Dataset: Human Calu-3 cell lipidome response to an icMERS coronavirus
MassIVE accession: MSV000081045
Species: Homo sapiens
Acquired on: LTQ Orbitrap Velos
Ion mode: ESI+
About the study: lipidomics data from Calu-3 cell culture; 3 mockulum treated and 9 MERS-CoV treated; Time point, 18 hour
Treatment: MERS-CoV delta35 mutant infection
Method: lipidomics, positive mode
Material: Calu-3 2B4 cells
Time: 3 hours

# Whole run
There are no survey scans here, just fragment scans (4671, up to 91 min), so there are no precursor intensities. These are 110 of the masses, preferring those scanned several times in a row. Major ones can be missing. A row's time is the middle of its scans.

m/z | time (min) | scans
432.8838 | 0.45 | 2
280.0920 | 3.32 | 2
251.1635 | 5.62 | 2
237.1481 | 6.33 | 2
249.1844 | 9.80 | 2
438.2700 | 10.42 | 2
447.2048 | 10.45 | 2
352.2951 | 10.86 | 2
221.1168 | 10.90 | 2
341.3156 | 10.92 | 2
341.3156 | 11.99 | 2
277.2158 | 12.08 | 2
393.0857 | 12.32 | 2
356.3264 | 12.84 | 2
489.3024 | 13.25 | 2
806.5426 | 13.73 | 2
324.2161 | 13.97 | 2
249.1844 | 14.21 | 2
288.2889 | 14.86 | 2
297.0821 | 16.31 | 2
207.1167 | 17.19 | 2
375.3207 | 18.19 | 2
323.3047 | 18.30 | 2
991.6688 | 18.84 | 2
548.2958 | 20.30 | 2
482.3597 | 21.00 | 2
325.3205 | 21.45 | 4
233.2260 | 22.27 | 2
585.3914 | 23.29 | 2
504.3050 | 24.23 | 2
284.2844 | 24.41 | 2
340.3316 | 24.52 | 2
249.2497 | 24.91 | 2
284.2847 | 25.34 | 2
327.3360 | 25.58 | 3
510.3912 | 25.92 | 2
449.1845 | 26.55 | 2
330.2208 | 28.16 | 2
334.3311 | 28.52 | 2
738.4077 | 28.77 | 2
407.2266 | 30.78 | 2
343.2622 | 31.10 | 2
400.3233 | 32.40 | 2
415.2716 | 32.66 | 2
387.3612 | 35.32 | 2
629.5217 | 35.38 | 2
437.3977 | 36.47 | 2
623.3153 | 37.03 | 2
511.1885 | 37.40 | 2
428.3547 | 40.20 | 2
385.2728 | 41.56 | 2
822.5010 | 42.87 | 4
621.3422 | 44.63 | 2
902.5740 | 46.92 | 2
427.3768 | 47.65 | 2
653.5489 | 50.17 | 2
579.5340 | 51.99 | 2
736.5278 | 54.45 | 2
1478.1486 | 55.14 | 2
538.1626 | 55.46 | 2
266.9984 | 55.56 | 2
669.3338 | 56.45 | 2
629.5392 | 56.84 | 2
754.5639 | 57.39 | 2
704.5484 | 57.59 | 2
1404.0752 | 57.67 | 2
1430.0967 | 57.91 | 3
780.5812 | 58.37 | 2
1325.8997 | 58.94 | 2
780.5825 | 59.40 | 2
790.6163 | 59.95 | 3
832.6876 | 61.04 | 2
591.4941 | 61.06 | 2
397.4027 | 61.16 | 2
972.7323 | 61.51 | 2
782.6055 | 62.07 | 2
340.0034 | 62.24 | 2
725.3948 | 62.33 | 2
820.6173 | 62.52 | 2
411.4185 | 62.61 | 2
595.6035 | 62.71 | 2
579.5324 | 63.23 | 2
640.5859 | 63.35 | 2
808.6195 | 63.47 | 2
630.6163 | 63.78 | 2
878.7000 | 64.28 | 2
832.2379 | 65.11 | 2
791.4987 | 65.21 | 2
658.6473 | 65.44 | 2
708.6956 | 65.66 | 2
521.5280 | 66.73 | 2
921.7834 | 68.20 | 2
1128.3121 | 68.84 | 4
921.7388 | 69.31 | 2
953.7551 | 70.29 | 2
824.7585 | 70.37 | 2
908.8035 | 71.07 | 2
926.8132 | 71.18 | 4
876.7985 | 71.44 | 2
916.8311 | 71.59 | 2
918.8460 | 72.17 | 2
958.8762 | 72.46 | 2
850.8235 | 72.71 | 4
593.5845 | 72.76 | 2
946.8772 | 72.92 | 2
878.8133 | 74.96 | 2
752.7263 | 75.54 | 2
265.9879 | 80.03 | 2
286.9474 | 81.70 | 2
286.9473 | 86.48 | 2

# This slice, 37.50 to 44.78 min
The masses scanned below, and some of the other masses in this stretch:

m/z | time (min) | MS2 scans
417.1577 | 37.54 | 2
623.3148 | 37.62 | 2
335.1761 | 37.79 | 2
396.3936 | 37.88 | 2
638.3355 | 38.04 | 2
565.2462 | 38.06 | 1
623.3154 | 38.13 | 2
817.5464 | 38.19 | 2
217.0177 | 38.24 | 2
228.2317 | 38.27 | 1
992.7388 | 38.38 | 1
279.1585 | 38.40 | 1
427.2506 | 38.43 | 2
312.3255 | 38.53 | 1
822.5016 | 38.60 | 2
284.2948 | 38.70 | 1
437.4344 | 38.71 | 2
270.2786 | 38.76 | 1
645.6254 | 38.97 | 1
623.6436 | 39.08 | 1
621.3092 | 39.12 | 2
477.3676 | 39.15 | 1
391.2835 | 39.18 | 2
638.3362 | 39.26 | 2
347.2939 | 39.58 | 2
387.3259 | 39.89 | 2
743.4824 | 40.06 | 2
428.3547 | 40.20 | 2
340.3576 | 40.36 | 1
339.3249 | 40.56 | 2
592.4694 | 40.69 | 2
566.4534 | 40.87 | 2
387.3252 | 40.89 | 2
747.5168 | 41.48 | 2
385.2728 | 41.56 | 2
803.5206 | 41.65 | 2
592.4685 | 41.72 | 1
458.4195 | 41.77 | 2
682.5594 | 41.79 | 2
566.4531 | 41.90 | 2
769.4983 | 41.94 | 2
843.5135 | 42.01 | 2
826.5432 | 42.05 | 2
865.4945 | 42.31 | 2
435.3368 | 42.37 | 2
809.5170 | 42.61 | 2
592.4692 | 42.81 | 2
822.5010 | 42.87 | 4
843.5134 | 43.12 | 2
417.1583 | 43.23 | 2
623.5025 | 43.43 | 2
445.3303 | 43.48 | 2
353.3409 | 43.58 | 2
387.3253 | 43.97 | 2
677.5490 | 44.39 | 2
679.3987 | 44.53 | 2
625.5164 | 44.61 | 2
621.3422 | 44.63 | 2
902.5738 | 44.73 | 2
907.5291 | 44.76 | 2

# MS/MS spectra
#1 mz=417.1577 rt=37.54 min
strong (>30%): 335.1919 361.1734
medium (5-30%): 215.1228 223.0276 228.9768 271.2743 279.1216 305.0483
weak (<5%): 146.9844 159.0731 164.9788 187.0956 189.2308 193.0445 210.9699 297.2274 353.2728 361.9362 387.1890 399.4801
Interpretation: Best ion formula, uncertain: C19H31O6P2+. This scan alone may not settle the call. Much of the strong signal is not assigned to this ion.

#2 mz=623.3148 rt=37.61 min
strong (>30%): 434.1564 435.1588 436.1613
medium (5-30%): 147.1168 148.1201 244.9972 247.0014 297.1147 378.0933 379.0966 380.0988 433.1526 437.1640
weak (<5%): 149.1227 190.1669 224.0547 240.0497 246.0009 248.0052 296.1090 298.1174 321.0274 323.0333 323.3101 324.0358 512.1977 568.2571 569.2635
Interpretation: Best ion formula, uncertain: C33H51O7P2+. What was isolated is the M+2 isotope of that ion.

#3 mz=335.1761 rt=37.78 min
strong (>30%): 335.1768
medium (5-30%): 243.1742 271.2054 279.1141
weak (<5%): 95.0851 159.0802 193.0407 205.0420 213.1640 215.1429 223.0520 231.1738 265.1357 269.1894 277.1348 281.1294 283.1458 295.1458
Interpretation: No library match. Tentative formulas, best first: C20H28ClO2+, score 0.34. Mass differences fit C4H8 to 279.1141.

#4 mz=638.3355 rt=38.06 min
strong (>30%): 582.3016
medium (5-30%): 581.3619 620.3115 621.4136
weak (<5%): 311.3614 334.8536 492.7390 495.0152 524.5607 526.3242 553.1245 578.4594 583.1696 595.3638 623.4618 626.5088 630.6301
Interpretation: Composition C33H54NO7P2+; not identified further. Another ion of the same compound would help confirm this. Much of the strong signal is not assigned to this ion.

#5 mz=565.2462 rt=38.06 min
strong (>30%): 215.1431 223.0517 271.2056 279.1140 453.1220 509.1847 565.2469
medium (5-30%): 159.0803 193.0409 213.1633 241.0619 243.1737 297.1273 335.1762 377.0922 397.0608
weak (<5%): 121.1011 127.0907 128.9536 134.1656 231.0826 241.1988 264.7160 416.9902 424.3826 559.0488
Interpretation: Best ion formula, uncertain: C29H43O7P2+.
Annotated peaks: 565.2469 C29H43O7P2+ precursor; 509.1847 C25H35O7P2+ (C4H8 lost); 453.1220 C21H27O7P2+; 397.0608 C17H19O7P2+; 377.0922 C15H23O7P2+; 335.1762 C19H28O3P+; 297.1273 C22H17O+; 279.1140 C15H20O3P+; 271.2056 C19H27O+; 243.1737 C17H23O+; 241.0619 C11H14O4P+; 223.0517 C11H12O3P+; 215.1431 C15H19O+; 213.1633 C16H21+; 159.0803 C11H11O+

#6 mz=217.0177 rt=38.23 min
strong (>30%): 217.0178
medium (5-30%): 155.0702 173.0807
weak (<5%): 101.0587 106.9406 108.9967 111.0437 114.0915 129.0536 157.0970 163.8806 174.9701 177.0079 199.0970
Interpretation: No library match. No formula scored well. Low-mass fragments fit 111.0437 C6H7O2+.

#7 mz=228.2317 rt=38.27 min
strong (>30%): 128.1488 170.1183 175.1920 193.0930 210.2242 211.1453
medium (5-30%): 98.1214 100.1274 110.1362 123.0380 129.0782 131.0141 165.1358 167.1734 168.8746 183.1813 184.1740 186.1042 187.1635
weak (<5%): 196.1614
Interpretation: Best ion formula, uncertain: C14H30NO+. This scan alone may not settle the call. Much of the strong signal is not assigned to this ion.

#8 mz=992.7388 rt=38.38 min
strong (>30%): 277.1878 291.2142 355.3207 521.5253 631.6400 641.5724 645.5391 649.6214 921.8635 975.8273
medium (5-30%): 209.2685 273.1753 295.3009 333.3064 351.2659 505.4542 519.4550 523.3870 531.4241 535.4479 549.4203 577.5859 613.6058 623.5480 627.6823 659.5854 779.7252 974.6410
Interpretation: Best ion formula, uncertain: C57H102NO12+. This scan alone may not settle the call.

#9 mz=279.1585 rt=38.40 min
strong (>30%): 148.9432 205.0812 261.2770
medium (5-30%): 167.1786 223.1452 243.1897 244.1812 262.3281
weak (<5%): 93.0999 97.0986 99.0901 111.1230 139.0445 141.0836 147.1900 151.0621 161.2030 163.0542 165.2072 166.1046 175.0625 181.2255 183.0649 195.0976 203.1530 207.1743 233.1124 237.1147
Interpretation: Best ion formula, uncertain: C16H23O4+. Much of the strong signal is not assigned to this ion.

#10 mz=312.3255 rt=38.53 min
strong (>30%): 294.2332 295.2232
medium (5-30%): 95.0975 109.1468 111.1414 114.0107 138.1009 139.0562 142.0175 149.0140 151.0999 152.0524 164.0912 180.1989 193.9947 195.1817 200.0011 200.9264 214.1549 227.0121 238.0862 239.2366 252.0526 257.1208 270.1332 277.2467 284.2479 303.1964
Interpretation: Best ion formula, uncertain: C20H42NO+. This scan alone may not settle the call. Much of the strong signal is not assigned to this ion.

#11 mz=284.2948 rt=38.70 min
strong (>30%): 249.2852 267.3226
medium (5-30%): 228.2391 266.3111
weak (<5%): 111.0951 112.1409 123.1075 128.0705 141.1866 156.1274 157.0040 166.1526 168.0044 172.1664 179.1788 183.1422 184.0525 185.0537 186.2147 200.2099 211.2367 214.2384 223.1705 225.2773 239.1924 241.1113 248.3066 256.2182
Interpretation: Best ion formula, uncertain: C18H38NO+. This scan alone may not settle the call. Much of the strong signal is not assigned to this ion.

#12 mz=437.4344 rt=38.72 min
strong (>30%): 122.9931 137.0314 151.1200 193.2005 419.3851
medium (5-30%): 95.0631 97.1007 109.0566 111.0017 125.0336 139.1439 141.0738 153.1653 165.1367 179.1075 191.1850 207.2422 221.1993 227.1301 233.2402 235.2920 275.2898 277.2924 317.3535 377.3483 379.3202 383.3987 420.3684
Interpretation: Composition C29H57O2+; not identified further. This scan alone may not settle the call. Much of the strong signal is not assigned to this ion.

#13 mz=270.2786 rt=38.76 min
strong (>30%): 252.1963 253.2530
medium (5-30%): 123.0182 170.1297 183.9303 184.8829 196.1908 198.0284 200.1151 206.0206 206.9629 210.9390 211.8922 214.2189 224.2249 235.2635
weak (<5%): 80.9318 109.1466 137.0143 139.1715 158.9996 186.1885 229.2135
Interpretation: Best ion formula, uncertain: C17H36NO+. Much of the strong signal is not assigned to this ion.

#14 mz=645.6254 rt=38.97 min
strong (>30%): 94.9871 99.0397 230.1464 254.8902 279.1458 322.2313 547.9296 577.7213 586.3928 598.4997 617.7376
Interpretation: Best ion formula, uncertain: C40H82N2NaO2+. Another ion of the same compound would help confirm this.

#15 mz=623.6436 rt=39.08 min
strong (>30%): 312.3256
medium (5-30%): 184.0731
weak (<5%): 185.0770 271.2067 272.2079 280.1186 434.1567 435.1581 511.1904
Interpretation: Best ion formula, uncertain: C40H83N2O2+. This scan alone may not settle the call.
Annotated peaks: 312.3256 C20H42NO+

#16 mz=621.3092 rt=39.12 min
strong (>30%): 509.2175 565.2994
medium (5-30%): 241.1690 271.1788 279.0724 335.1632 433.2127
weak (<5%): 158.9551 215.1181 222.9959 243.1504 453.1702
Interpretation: Composition C33H51O7P2+; not identified further. This scan alone may not settle the call. Much of the strong signal is not assigned to this ion.

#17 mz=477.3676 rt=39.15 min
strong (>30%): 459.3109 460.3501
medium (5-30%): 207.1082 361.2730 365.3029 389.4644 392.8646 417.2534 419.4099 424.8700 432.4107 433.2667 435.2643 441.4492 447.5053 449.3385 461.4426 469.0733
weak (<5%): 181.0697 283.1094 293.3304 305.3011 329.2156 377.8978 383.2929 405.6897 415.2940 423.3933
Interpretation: Best ion formula, uncertain: C28H49N2O4+. This scan alone may not settle the call. Much of the strong signal is not assigned to this ion.

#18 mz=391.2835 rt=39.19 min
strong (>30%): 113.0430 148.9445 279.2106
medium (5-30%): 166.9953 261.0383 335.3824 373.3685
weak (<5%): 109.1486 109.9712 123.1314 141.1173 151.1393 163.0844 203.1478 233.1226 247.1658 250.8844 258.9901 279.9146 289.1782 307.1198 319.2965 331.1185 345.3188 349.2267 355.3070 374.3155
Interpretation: Best ion formula, uncertain: C24H39O4+. Much of the strong signal is not assigned to this ion.

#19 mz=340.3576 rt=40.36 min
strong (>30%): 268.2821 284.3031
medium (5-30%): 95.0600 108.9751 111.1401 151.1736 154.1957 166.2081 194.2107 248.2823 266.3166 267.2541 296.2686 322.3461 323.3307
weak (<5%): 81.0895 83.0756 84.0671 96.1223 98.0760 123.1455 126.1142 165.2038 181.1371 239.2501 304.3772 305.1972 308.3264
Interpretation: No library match. No formula scored well. Mass differences fit NH3 to 323.3307. Low-mass fragments fit 95.0600 C5H7N2+.

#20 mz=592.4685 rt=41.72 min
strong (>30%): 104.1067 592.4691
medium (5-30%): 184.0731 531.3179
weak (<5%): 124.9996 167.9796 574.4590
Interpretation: [M+H]+ of LPC O-24:1, C32H66NO6P.
Annotated peaks: 592.4691 C32H67NO6P+ precursor; 184.0731 C5H15NO4P+; 104.1067 C5H14NO+

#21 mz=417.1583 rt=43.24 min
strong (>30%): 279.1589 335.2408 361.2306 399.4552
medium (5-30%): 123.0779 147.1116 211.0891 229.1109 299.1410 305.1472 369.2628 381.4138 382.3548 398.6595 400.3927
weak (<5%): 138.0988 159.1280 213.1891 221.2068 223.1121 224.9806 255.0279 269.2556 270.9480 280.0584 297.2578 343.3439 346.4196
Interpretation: Best ion formula, uncertain: C19H31O6P2+. This scan alone may not settle the call. Much of the strong signal is not assigned to this ion.

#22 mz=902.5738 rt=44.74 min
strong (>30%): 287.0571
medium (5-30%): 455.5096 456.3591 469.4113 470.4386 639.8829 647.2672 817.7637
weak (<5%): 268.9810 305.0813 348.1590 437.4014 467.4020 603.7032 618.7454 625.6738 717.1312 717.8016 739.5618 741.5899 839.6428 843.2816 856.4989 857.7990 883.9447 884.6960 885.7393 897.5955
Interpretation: Composition C47H85NO13P+; not identified further. Likely class: Glycerophospholipids. Another ion of the same compound would help confirm this.
Annotated peaks: 456.3591 C26H51NO3P+

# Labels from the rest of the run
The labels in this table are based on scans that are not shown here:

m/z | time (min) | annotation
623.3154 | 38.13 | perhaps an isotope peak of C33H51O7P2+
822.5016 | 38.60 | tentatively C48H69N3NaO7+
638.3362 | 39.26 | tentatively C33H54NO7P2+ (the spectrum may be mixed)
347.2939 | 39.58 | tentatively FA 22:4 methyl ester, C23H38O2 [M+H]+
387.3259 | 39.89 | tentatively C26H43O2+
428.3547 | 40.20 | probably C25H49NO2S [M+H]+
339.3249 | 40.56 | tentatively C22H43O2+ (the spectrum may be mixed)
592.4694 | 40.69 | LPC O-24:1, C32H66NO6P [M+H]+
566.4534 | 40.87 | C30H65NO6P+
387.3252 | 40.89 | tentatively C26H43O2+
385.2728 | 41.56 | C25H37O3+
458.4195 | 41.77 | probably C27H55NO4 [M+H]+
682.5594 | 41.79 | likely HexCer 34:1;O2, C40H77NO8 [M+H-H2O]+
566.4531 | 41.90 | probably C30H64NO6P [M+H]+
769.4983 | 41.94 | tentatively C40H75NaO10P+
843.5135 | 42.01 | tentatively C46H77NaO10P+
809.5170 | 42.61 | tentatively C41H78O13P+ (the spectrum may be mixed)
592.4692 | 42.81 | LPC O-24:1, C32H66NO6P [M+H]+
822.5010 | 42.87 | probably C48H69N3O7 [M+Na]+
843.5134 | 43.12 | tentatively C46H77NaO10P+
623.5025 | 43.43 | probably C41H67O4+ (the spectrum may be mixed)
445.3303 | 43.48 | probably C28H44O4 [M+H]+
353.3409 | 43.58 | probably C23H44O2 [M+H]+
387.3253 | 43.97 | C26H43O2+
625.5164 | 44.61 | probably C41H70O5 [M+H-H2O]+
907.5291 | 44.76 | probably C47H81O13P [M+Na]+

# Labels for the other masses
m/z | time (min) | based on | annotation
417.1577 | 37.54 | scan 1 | tentatively C19H31O6P2+ (the spectrum may be mixed)
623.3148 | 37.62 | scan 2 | perhaps an isotope peak of C33H51O7P2+
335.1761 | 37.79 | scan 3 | no label
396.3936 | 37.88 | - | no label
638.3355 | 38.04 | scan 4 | probably C33H54NO7P2+ (the spectrum may be mixed)
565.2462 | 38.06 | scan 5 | tentatively C29H43O7P2+
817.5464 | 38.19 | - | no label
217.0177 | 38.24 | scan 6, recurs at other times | no label (perhaps background, or a peak's tail)
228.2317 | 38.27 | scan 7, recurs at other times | tentatively C14H30NO+ (the spectrum may be mixed) (perhaps background, or a peak's tail)
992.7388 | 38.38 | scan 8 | tentatively C57H102NO12+
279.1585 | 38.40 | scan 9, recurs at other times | tentatively C16H23O4+ (the spectrum may be mixed) (perhaps background, or a peak's tail)
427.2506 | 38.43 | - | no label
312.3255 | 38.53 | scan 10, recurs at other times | tentatively C20H42NO+ (the spectrum may be mixed) (perhaps background, or a peak's tail)
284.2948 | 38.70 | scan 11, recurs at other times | tentatively C18H38NO+ (the spectrum may be mixed) (perhaps background, or a peak's tail)
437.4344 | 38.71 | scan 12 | probably C29H57O2+ (the spectrum may be mixed)
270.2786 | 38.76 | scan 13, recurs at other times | tentatively C17H36NO+ (the spectrum may be mixed) (perhaps background, or a peak's tail)
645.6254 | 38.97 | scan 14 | tentatively C40H82N2NaO2+
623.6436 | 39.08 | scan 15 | tentatively C40H83N2O2+
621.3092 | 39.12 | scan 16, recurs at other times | probably C33H51O7P2+ (the spectrum may be mixed) (perhaps background, or a peak's tail)
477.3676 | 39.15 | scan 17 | tentatively C28H49N2O4+ (the spectrum may be mixed)
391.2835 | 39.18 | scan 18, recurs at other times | tentatively C24H39O4+ (the spectrum may be mixed) (perhaps background, or a peak's tail)
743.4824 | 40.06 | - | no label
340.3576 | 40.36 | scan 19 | no label
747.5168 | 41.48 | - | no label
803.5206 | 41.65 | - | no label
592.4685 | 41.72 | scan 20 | LPC O-24:1, C32H66NO6P [M+H]+
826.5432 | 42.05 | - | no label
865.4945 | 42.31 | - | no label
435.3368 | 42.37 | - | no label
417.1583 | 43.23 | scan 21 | tentatively C19H31O6P2+ (the spectrum may be mixed)
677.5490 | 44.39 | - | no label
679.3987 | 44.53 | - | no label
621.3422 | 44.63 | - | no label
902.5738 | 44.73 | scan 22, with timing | probably [M+NH4]+ of the molecule that gives 907.5291 (C47H81O13P)

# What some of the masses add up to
- At 44.76 min, 2 masses probably come from one molecule, C47H81O13P: 907.5291 [M+Na]+ and 902.5738 [M+NH4]+.